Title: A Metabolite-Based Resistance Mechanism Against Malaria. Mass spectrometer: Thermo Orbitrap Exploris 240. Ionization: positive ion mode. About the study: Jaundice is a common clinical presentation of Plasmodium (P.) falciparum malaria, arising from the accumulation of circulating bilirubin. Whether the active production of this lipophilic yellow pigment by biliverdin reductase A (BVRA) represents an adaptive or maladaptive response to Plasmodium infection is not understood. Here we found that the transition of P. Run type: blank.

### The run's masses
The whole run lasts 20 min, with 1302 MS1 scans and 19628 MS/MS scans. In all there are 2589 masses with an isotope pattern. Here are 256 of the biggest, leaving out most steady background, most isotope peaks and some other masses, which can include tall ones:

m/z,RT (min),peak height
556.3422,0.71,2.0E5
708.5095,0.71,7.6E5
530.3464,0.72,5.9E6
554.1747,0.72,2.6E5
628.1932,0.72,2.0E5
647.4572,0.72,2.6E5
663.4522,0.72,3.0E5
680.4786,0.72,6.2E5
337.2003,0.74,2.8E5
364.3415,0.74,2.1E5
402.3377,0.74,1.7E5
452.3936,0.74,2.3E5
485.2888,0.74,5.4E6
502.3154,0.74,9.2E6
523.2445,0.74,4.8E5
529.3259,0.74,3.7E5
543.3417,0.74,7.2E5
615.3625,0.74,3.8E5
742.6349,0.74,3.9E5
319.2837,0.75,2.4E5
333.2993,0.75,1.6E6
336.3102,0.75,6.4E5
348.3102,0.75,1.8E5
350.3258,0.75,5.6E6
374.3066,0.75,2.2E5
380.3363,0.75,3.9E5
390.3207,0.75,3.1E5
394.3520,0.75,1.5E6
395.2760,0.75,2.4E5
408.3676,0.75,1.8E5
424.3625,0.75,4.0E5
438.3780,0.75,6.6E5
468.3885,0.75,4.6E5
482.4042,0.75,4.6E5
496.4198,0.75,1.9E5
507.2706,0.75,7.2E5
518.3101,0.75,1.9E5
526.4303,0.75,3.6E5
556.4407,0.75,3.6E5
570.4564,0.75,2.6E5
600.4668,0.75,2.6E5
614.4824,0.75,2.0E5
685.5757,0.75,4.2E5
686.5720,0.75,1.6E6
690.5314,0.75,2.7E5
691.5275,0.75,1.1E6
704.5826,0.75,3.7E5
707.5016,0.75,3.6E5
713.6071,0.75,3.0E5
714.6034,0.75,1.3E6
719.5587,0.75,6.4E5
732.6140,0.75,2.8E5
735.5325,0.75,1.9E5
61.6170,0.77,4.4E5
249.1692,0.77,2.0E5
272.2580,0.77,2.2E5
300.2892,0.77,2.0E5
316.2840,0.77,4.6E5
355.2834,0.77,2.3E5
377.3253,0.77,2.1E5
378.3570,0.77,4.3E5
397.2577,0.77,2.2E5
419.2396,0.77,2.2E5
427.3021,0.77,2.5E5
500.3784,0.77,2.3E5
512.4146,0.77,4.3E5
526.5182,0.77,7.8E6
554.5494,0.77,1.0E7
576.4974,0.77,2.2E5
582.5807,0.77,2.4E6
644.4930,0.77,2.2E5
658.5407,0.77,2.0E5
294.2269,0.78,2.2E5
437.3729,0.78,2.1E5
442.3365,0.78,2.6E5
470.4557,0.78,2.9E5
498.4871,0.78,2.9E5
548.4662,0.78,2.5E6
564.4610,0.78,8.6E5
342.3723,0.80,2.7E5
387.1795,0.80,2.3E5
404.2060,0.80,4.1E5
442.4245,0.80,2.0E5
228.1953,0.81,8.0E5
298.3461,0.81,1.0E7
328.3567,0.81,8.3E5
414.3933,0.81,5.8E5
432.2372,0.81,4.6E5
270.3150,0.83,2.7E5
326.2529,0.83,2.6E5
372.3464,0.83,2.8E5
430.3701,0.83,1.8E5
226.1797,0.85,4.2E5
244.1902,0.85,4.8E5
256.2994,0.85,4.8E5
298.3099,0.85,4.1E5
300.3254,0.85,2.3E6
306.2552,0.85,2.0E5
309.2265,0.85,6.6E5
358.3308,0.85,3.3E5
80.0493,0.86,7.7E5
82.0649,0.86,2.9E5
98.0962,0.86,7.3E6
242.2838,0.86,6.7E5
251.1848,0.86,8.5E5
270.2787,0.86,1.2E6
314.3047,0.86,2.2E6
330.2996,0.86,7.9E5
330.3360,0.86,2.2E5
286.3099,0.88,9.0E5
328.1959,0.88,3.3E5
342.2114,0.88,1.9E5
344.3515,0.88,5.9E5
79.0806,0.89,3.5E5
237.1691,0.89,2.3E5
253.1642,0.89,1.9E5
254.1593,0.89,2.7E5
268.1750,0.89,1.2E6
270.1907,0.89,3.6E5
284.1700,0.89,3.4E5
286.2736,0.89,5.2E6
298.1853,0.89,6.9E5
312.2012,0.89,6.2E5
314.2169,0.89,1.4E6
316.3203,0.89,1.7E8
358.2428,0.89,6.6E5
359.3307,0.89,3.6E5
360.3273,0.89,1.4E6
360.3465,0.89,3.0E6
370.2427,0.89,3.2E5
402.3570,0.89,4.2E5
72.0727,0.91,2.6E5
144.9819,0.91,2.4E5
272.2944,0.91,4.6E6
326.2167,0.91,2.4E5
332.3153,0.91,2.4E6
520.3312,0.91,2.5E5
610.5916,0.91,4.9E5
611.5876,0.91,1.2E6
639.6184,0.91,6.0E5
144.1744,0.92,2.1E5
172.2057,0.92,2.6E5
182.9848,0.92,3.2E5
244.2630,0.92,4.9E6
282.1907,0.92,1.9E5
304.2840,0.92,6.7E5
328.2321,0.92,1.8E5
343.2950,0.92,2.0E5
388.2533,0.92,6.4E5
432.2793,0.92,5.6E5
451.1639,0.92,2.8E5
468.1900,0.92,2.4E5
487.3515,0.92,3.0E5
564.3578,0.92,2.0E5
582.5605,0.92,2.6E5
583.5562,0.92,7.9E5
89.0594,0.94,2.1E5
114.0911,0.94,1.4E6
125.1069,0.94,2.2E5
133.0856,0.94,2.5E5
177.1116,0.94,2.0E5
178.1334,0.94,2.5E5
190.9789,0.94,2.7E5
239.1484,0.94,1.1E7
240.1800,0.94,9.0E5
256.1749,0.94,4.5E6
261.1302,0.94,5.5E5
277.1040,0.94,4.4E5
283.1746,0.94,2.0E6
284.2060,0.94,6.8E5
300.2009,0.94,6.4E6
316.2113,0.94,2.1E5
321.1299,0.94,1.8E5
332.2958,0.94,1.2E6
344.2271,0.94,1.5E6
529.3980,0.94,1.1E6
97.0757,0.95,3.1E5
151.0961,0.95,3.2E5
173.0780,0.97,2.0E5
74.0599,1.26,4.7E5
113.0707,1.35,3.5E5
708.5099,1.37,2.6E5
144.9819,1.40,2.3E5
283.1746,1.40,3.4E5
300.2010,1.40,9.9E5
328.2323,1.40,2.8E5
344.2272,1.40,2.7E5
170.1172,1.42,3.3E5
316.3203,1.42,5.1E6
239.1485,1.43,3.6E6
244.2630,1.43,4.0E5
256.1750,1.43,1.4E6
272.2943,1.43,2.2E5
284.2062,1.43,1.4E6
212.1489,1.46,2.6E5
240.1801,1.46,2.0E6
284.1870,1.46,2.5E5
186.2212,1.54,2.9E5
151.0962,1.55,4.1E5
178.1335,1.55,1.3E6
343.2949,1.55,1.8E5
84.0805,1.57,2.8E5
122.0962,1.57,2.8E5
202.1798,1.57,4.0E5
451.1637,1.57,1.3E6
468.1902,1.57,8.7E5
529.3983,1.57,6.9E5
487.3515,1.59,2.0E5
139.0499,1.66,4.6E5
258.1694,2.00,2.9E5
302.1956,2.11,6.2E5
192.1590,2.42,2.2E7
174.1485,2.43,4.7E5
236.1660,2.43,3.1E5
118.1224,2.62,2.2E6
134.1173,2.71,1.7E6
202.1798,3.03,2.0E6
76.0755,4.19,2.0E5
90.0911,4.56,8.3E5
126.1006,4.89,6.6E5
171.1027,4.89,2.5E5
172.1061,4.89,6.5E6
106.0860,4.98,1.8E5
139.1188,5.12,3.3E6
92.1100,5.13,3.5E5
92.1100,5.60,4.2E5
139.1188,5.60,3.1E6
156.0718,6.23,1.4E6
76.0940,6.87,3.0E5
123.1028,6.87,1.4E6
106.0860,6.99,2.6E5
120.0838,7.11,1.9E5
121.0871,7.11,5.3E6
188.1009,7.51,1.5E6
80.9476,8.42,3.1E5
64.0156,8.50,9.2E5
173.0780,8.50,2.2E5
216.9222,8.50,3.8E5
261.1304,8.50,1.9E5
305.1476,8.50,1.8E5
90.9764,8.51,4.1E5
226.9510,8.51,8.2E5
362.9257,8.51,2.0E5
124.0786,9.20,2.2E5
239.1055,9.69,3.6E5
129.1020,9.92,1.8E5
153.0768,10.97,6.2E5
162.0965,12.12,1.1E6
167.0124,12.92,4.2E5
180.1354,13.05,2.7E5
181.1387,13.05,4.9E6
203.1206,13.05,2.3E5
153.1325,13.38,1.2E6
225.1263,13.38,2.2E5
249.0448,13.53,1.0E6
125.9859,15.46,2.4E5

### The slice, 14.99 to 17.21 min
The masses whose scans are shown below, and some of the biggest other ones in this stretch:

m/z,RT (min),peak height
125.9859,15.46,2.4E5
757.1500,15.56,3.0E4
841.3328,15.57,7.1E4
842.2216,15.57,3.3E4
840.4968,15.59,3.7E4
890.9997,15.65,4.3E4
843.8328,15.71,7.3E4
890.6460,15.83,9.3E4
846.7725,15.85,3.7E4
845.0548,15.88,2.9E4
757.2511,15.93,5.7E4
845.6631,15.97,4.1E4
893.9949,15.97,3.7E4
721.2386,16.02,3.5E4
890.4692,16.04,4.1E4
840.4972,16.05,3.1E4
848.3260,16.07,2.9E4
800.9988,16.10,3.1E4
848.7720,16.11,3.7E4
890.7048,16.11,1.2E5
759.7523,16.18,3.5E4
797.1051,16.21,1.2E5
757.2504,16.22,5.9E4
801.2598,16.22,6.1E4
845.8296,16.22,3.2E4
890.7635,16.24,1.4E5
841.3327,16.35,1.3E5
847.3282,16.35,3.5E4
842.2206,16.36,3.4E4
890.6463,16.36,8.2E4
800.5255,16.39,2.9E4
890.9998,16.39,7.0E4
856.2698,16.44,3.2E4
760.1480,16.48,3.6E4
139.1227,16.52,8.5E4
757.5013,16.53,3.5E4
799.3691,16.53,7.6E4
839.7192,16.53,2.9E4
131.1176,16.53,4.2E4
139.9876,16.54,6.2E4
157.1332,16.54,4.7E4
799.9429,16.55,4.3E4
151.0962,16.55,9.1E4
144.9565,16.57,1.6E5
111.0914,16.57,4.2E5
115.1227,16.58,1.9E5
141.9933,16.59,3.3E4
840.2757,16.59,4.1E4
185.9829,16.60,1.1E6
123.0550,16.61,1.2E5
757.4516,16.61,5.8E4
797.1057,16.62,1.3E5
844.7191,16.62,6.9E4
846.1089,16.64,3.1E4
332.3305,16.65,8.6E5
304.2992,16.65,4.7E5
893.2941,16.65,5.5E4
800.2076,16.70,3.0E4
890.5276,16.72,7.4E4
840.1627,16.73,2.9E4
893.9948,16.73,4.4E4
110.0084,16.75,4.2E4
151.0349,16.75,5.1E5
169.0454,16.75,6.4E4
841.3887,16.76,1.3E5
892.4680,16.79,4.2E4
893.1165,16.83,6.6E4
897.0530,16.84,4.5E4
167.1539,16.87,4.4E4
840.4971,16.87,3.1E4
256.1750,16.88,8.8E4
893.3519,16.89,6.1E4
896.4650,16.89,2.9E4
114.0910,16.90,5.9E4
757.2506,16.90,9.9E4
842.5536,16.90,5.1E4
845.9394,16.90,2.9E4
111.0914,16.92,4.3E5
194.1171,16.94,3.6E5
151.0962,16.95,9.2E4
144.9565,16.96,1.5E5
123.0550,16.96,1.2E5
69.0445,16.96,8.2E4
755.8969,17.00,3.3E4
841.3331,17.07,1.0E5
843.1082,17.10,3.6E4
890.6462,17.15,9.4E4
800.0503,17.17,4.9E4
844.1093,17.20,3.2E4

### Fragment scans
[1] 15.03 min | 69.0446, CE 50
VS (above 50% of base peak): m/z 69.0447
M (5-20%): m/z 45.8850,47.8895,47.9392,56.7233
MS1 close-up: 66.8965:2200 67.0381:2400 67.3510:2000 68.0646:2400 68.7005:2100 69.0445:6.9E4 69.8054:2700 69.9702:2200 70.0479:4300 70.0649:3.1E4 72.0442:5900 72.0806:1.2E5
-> Ion formula C3H5N2+; adduct and structure open. Possibly formed in the source.

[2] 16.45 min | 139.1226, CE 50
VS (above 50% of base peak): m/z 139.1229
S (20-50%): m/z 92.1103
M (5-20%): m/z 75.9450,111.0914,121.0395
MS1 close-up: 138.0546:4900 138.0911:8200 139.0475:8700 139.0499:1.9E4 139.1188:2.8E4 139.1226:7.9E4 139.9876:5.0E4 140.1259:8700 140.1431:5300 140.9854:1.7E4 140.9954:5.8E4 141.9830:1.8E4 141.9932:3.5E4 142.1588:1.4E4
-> Ion formula C8H15N2+; adduct and structure open. A better scan would help confirm this.

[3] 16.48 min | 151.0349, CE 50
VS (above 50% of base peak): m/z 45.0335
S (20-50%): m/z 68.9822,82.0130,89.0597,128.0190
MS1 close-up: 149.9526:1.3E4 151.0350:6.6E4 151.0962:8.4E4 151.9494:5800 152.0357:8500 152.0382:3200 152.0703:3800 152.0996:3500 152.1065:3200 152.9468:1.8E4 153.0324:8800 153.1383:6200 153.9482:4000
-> Unknown. The spectrum may be mixed.

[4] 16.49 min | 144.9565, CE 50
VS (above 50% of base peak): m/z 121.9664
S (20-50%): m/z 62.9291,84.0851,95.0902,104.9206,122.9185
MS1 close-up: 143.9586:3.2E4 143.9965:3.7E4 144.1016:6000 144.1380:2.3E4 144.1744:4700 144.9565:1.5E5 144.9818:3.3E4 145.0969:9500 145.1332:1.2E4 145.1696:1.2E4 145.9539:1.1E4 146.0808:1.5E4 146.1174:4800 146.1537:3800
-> Reads as inorganic or metal-containing ion. Estimated probability 0.65.

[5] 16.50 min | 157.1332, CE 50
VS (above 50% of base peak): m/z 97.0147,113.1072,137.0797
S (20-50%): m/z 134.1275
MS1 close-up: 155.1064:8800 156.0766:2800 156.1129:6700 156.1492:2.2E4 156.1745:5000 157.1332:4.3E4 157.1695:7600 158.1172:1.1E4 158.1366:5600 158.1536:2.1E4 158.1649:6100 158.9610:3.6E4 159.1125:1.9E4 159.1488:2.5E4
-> Tentative composition C8H17N2O+. Some main peaks are unassigned, so the spectrum may be mixed.

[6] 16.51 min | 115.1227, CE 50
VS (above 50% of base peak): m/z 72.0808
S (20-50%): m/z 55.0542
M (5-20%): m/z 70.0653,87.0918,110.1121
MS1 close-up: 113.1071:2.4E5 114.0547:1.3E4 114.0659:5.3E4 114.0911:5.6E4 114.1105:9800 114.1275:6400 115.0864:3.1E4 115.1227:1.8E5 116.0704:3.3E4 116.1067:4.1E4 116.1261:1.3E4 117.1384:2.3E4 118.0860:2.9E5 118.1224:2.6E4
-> Likely formula C6H14N2 ([M+H]+, ion C6H15N2+). Estimated probability 0.74.
Fragment ions:
87.0918: C4H11N2+ loss of C2H4
72.0808: C4H10N+ loss of C2H5N
70.0653: C4H8N+ loss of C2H7N
55.0542: C4H7+ loss of C2H8N2
Chance of each structure for C6H14N2 [M+H]+:
0.05 2,4,5-trimethylimidazolidine, CC1NC(C)C(C)N1
0.04 2-methyl-1,3-diazepane, CC1NCCCCN1
0.04 N'-ethenylbutane-1,4-diamine, C=CNCCCCN
0.03 2-(aziridin-1-yl)-2-methylpropan-1-amine, CC(C)(CN)N1CC1
0.84 other

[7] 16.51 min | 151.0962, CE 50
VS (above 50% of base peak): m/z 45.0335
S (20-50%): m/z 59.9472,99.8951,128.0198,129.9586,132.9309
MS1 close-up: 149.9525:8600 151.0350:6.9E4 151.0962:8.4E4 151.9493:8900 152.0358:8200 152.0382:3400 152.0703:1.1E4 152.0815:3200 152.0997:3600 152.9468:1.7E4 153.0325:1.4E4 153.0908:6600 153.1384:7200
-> Ion formula C6H15O4+; adduct and structure open. Some main peaks are unassigned, so the spectrum may be mixed.

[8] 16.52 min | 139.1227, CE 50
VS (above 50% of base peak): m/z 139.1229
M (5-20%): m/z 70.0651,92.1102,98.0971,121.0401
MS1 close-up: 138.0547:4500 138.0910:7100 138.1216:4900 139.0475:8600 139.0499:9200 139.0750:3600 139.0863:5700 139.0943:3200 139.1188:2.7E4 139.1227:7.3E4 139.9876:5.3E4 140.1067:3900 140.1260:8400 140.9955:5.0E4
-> Ion formula C8H15N2+; adduct and structure open.

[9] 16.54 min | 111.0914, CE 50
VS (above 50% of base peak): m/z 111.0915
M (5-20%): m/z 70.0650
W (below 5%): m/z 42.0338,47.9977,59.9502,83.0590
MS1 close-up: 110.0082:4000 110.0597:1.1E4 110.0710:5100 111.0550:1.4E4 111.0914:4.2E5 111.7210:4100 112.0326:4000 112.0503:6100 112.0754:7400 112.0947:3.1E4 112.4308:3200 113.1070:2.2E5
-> Ion formula C6H11N2+; adduct and structure open. Estimated probability 0.99.
Fragment ions:
111.0915: precursor
70.0650: C4H8N+ loss of C2H3N
42.0338: C2H4N+ loss of C4H7N

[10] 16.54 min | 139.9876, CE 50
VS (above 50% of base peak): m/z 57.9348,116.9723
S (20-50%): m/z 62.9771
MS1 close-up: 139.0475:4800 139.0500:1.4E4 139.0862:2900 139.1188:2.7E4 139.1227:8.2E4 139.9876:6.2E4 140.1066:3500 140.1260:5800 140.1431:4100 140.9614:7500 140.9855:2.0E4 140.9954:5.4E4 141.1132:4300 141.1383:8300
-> Reads as inorganic or metal-containing ion. A better scan would help confirm this. Estimated probability 0.78.

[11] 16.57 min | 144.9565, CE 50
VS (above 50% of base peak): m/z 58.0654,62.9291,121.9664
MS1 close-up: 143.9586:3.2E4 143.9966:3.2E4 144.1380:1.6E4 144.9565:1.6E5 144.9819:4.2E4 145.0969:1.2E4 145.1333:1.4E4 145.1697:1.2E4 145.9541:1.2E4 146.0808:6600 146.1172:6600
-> Reads as inorganic or metal-containing ion. Estimated probability 0.80.

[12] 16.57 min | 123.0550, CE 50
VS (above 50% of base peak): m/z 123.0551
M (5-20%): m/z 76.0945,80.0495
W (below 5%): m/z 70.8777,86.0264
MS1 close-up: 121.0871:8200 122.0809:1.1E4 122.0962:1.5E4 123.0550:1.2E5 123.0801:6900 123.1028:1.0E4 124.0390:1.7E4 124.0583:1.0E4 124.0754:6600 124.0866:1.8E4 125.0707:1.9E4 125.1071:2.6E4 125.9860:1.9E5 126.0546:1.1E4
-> Likely formula C6H6N2O ([M+H]+, ion C6H7N2O+).

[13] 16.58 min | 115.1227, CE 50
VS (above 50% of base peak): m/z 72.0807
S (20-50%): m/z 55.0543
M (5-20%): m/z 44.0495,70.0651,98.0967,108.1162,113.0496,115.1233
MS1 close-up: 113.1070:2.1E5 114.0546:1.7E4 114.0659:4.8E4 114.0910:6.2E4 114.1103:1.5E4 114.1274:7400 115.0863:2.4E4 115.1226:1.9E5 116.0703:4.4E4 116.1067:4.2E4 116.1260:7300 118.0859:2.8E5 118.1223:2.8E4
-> Likely formula C6H14N2 ([M+H]+, ion C6H15N2+). Estimated probability 0.74.
Fragment ions:
115.1233: precursor
98.0967: C6H12N+ loss of NH3
72.0807: C4H10N+ loss of C2H5N
70.0651: C4H8N+ loss of C2H7N
55.0543: C4H7+ loss of C2H8N2
44.0495: C2H6N+ loss of C4H9N
Chance of each structure for C6H14N2 [M+H]+:
0.05 2,4,5-trimethylimidazolidine, CC1NC(C)C(C)N1
0.04 2-methyl-1,3-diazepane, CC1NCCCCN1
0.04 N'-ethenylbutane-1,4-diamine, C=CNCCCCN
0.03 2-(aziridin-1-yl)-2-methylpropan-1-amine, CC(C)(CN)N1CC1
0.84 other

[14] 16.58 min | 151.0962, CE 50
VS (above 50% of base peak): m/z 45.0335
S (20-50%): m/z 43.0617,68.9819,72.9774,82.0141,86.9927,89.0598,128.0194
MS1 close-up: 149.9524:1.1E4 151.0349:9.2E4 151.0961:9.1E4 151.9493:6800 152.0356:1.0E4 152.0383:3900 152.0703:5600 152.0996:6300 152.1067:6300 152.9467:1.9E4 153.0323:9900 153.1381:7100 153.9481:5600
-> [M+H]+ of C6H14O4, probably Triethylene glycol, OCCOCCOCCO. Some main peaks are unassigned, so the spectrum may be mixed. The spectrum may be mixed.

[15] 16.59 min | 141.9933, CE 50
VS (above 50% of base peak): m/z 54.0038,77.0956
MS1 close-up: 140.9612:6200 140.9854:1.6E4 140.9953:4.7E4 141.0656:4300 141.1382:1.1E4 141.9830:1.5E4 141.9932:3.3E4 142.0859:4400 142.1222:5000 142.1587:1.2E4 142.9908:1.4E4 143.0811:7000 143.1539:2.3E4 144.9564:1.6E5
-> Reads as inorganic or metal-containing ion. A better scan would help confirm this. Estimated probability 0.78. The spectrum may be mixed.

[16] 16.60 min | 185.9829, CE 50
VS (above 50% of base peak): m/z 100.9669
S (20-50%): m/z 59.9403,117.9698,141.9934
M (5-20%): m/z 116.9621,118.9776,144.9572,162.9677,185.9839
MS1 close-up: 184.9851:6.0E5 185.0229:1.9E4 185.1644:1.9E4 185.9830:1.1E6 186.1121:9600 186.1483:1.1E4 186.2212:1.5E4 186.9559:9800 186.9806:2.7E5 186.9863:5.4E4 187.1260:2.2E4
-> Reads as inorganic or metal-containing ion. Estimated probability 0.80.

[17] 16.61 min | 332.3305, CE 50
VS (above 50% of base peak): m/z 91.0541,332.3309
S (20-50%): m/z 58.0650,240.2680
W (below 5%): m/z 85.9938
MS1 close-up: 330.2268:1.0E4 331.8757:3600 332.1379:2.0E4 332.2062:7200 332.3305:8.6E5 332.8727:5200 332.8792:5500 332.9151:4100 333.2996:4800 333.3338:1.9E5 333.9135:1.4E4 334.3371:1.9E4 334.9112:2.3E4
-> Ion formula C23H42N+; adduct and structure open. Estimated probability 1.00. Class: Benzene and substituted derivatives.
Fragment ions:
332.3309: precursor
240.2680: C16H34N+ loss of C7H8
91.0541: C7H7+
58.0650: C3H8N+

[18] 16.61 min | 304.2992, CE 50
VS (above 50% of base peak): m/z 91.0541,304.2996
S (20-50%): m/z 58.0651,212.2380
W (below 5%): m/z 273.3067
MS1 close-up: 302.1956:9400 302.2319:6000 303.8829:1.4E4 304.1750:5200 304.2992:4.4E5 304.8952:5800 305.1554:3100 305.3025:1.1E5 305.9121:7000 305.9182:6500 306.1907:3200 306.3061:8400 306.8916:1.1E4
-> Benzododecinium, CCCCCCCCCCCC[N+](C)(C)Cc1ccccc1 or a close isomer (C21H38N, [M]+). Estimated probability 0.97. Class: Benzene and substituted derivatives.
Fragment ions:
304.2996: precursor
212.2380: C14H30N+ loss of C7H8
91.0541: C7H7+
58.0651: C3H8N+

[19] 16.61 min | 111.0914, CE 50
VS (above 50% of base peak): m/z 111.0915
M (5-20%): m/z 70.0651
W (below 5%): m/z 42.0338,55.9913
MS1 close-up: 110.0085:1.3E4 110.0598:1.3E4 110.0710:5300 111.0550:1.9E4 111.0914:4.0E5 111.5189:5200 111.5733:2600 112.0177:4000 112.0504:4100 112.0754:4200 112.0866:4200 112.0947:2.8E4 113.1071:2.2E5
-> Ion formula C6H11N2+; adduct and structure open. Estimated probability 0.99.
Fragment ions:
111.0915: precursor
70.0651: C4H8N+ loss of C2H3N
42.0338: C2H4N+ loss of C4H7N

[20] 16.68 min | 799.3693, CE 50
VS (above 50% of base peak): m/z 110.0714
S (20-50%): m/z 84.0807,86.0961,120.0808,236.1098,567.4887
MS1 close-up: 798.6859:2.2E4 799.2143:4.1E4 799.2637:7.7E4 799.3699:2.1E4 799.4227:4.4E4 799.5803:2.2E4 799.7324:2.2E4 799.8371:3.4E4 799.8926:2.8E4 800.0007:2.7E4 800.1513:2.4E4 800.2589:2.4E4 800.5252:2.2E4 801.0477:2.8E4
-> No confident match or formula. The spectrum may be mixed.

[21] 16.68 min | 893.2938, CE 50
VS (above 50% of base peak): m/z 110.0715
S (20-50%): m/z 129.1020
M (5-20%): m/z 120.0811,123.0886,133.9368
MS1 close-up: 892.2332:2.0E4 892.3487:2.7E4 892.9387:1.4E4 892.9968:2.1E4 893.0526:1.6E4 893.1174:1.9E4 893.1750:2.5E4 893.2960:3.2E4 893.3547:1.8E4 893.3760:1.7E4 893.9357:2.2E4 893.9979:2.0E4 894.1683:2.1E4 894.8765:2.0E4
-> Unknown. The spectrum may be mixed.

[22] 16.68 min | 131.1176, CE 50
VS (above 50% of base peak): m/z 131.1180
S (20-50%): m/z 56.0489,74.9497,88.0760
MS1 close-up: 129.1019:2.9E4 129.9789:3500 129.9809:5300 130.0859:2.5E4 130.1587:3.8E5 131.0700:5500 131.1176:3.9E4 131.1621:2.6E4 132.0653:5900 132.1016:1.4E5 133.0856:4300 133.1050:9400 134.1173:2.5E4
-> Likely formula C6H14N2O ([M+H]+, ion C6H15N2O+). Estimated probability 0.82.
Fragment ions:
131.1180: precursor
88.0760: C4H10NO+ loss of C2H5N
56.0489: C3H6N+ loss of C3H9NO
Chance of each structure for C6H14N2O [M+H]+:
0.09 1-Piperazineethanol, OCCN1CCNCC1
0.03 2-piperazin-2-ylethanol, OCCC1CNCCN1
0.88 other

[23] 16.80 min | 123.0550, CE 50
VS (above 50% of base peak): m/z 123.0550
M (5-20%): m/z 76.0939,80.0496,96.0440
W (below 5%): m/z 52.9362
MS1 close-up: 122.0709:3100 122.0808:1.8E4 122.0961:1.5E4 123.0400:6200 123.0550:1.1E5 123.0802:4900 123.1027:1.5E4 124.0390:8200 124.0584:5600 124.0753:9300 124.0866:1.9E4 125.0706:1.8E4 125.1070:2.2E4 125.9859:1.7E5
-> Likely formula C6H6N2O ([M+H]+, ion C6H7N2O+). Estimated probability 0.97.
Fragment ions:
123.0550: precursor
96.0440: C5H6NO+ loss of HCN
80.0496: C5H6N+ loss of HNCO

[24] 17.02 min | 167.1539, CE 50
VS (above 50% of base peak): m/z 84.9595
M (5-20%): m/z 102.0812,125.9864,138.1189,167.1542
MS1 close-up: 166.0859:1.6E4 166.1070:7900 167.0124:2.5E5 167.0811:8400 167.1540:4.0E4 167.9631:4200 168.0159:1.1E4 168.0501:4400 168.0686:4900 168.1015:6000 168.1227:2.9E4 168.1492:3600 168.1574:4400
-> Ion formula C10H19N2+; adduct and structure open. Another ion of the same compound would help confirm this. Some main peaks are unassigned, so the spectrum may be mixed. The spectrum may be mixed.

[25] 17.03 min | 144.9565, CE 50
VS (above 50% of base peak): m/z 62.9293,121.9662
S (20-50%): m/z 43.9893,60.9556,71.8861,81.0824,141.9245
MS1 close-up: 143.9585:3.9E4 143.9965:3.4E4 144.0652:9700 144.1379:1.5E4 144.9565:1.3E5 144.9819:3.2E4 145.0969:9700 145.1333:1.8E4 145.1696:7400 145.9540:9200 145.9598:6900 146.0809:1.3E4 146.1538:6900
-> Reads as inorganic or metal-containing ion. Estimated probability 0.80.

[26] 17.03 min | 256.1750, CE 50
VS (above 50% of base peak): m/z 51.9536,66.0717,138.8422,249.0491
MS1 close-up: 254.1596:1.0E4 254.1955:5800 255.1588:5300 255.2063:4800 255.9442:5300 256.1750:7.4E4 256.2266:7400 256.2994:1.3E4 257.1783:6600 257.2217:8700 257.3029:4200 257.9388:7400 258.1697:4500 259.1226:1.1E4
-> Ion formula C10H26NO6+; adduct and structure open. Another ion of the same compound would help confirm this. Some main peaks are unassigned, so the spectrum may be mixed.

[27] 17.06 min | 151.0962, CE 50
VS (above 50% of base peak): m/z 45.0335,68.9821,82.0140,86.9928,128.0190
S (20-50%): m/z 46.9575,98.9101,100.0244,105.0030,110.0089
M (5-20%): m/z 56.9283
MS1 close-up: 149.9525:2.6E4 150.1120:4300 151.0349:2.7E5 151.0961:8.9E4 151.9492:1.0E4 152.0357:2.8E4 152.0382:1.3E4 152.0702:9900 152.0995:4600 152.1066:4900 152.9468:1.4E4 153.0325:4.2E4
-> [M+H]+ of C6H14O4, probably Triethylene glycol, OCCOCCOCCO. Some main peaks are unassigned, so the spectrum may be mixed. The spectrum may be mixed.

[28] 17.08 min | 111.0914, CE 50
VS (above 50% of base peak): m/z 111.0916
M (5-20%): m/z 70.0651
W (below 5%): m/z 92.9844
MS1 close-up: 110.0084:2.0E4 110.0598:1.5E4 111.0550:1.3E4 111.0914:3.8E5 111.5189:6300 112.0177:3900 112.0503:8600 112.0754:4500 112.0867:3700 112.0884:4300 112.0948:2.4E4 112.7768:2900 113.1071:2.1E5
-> Ion formula C6H11N2+; adduct and structure open. A better scan would help confirm this. Estimated probability 0.97.
Fragment ions:
111.0916: precursor
70.0651: C4H8N+ loss of C2H3N

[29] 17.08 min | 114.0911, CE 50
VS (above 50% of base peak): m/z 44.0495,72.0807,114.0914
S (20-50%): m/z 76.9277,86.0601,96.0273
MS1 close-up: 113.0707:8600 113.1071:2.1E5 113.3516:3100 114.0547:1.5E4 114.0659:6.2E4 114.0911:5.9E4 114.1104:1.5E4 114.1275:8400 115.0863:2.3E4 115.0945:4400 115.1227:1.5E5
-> Likely formula C6H11NO ([M+H]+, ion C6H12NO+). Estimated probability 0.75. The spectrum may be mixed.
Fragment ions:
114.0914: precursor
86.0601: C4H8NO+ loss of C2H4
72.0807: C4H10N+ loss of C2H2O
44.0495: C2H6N+ loss of C4H6O
Chance of each structure:
0.07 N-acetylpyrrolidine, CC(=O)N1CCCC1 as [M+H]+
0.07 N-ethyl-N-(2-hydroxyethyl)acetamide, CCN(CCO)C(C)=O as [M+H-H2O]+ (in silico)
0.06 1-(2,3-dimethylaziridin-1-yl)ethanone, CC(=O)N1C(C)C1C as [M+H]+
0.80 other

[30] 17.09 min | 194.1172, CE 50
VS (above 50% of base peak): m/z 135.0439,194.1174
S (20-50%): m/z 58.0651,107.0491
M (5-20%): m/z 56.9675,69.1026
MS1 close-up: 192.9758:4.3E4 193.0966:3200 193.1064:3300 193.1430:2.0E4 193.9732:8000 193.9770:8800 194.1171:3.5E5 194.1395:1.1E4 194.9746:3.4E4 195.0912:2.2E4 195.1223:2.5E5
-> Mass differences fit C3H9N to 135.0439.

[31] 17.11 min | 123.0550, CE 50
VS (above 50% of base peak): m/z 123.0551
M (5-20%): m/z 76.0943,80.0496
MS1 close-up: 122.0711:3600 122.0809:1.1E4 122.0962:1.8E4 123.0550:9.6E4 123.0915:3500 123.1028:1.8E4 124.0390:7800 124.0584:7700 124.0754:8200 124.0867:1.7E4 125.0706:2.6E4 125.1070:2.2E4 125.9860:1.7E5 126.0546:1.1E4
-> Likely formula C6H6N2O ([M+H]+, ion C6H7N2O+). A better scan would help confirm this. Estimated probability 0.78.
Fragment ions:
123.0551: precursor
80.0496: C5H6N+ loss of HNCO
Chance of each structure for C6H6N2O [M+H]+:
0.45 Nicotinamide, NC(=O)c1cccnc1
0.09 Isonicotinamide, NC(=O)c1ccncc1
0.46 other

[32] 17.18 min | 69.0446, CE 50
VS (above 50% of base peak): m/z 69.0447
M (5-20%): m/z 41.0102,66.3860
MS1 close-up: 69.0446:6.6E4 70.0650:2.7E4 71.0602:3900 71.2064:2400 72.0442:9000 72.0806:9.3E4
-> Ion formula C3H5N2+; adduct and structure open. Possibly formed in the source.

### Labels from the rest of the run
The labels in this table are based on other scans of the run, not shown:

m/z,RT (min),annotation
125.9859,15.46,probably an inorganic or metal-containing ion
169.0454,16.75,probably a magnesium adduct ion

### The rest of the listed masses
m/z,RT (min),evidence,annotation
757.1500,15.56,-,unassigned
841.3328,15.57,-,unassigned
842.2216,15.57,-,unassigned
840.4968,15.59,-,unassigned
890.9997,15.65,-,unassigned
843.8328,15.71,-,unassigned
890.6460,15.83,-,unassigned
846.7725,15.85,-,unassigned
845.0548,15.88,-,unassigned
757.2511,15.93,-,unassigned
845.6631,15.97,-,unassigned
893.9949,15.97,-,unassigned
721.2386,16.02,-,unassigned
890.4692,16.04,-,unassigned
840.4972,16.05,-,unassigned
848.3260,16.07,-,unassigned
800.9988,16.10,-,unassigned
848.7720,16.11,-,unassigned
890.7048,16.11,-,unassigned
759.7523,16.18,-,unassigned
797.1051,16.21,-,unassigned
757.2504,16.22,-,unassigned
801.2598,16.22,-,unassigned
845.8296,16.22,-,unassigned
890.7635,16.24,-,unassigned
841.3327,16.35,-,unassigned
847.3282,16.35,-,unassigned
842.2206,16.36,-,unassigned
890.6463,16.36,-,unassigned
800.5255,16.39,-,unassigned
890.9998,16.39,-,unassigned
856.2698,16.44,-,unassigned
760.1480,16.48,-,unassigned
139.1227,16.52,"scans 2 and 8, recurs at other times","probably C8H15N2+ (perhaps background, or a peak's tail)"
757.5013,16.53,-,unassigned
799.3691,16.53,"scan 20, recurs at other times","unassigned (perhaps background, or a peak's tail)"
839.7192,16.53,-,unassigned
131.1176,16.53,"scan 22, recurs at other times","probably C6H14N2O [M+H]+ (perhaps background, or a peak's tail)"
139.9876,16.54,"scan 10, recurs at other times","probably an inorganic or metal-containing ion (perhaps background, or a peak's tail)"
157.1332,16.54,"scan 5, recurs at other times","tentatively C8H17N2O+ (the spectrum may be mixed) (perhaps background, or a peak's tail)"
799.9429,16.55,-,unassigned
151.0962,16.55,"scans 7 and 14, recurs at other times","likely Triethylene glycol, C6H14O4 [M+H]+ (the spectrum may be mixed), usually a lab contaminant (perhaps background, or a peak's tail)"
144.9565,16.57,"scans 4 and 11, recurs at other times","probably an inorganic or metal-containing ion (perhaps background, or a peak's tail)"
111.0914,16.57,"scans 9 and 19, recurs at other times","C6H11N2+ (perhaps background, or a peak's tail)"
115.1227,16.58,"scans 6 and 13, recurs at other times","probably C6H14N2 [M+H]+ (perhaps background, or a peak's tail)"
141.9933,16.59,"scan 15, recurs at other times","probably an inorganic or metal-containing ion (perhaps background, or a peak's tail)"
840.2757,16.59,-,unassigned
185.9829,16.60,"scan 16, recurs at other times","probably an inorganic or metal-containing ion (perhaps background, or a peak's tail)"
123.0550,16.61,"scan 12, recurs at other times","probably C6H6N2O [M+H]+ (perhaps background, or a peak's tail)"
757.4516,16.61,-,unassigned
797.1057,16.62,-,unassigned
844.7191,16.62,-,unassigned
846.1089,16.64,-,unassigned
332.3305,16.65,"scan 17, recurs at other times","C23H42N+ (perhaps background, or a peak's tail)"
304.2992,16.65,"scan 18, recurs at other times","Benzododecinium or an isomer, C21H38N [M]+, usually a lab contaminant (perhaps background, or a peak's tail)"
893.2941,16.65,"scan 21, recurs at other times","unassigned (perhaps background, or a peak's tail)"
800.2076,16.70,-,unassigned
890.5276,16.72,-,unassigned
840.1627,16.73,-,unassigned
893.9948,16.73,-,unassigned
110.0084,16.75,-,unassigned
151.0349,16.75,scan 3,unassigned
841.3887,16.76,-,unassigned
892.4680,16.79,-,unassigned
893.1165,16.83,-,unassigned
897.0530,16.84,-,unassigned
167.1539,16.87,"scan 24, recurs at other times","probably C10H19N2+ (the spectrum may be mixed) (perhaps background, or a peak's tail)"
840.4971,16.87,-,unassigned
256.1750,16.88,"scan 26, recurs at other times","probably C10H26NO6+ (the spectrum may be mixed) (perhaps background, or a peak's tail)"
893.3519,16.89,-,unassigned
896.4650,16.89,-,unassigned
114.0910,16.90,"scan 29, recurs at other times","probably C6H11NO [M+H]+ (the spectrum may be mixed) (perhaps background, or a peak's tail)"
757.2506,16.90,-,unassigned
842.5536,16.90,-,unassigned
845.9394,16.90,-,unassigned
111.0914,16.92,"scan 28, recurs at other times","probably C6H11N2+ (perhaps background, or a peak's tail)"
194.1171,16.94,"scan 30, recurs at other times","unassigned (perhaps background, or a peak's tail)"
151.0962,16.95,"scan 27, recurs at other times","likely Triethylene glycol, C6H14O4 [M+H]+ (the spectrum may be mixed), usually a lab contaminant (perhaps background, or a peak's tail)"
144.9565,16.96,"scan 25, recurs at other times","probably an inorganic or metal-containing ion (perhaps background, or a peak's tail)"
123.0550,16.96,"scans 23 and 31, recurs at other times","probably C6H6N2O [M+H]+ (perhaps background, or a peak's tail)"
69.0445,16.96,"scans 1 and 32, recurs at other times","probably C3H5N2+ (perhaps background, or a peak's tail)"
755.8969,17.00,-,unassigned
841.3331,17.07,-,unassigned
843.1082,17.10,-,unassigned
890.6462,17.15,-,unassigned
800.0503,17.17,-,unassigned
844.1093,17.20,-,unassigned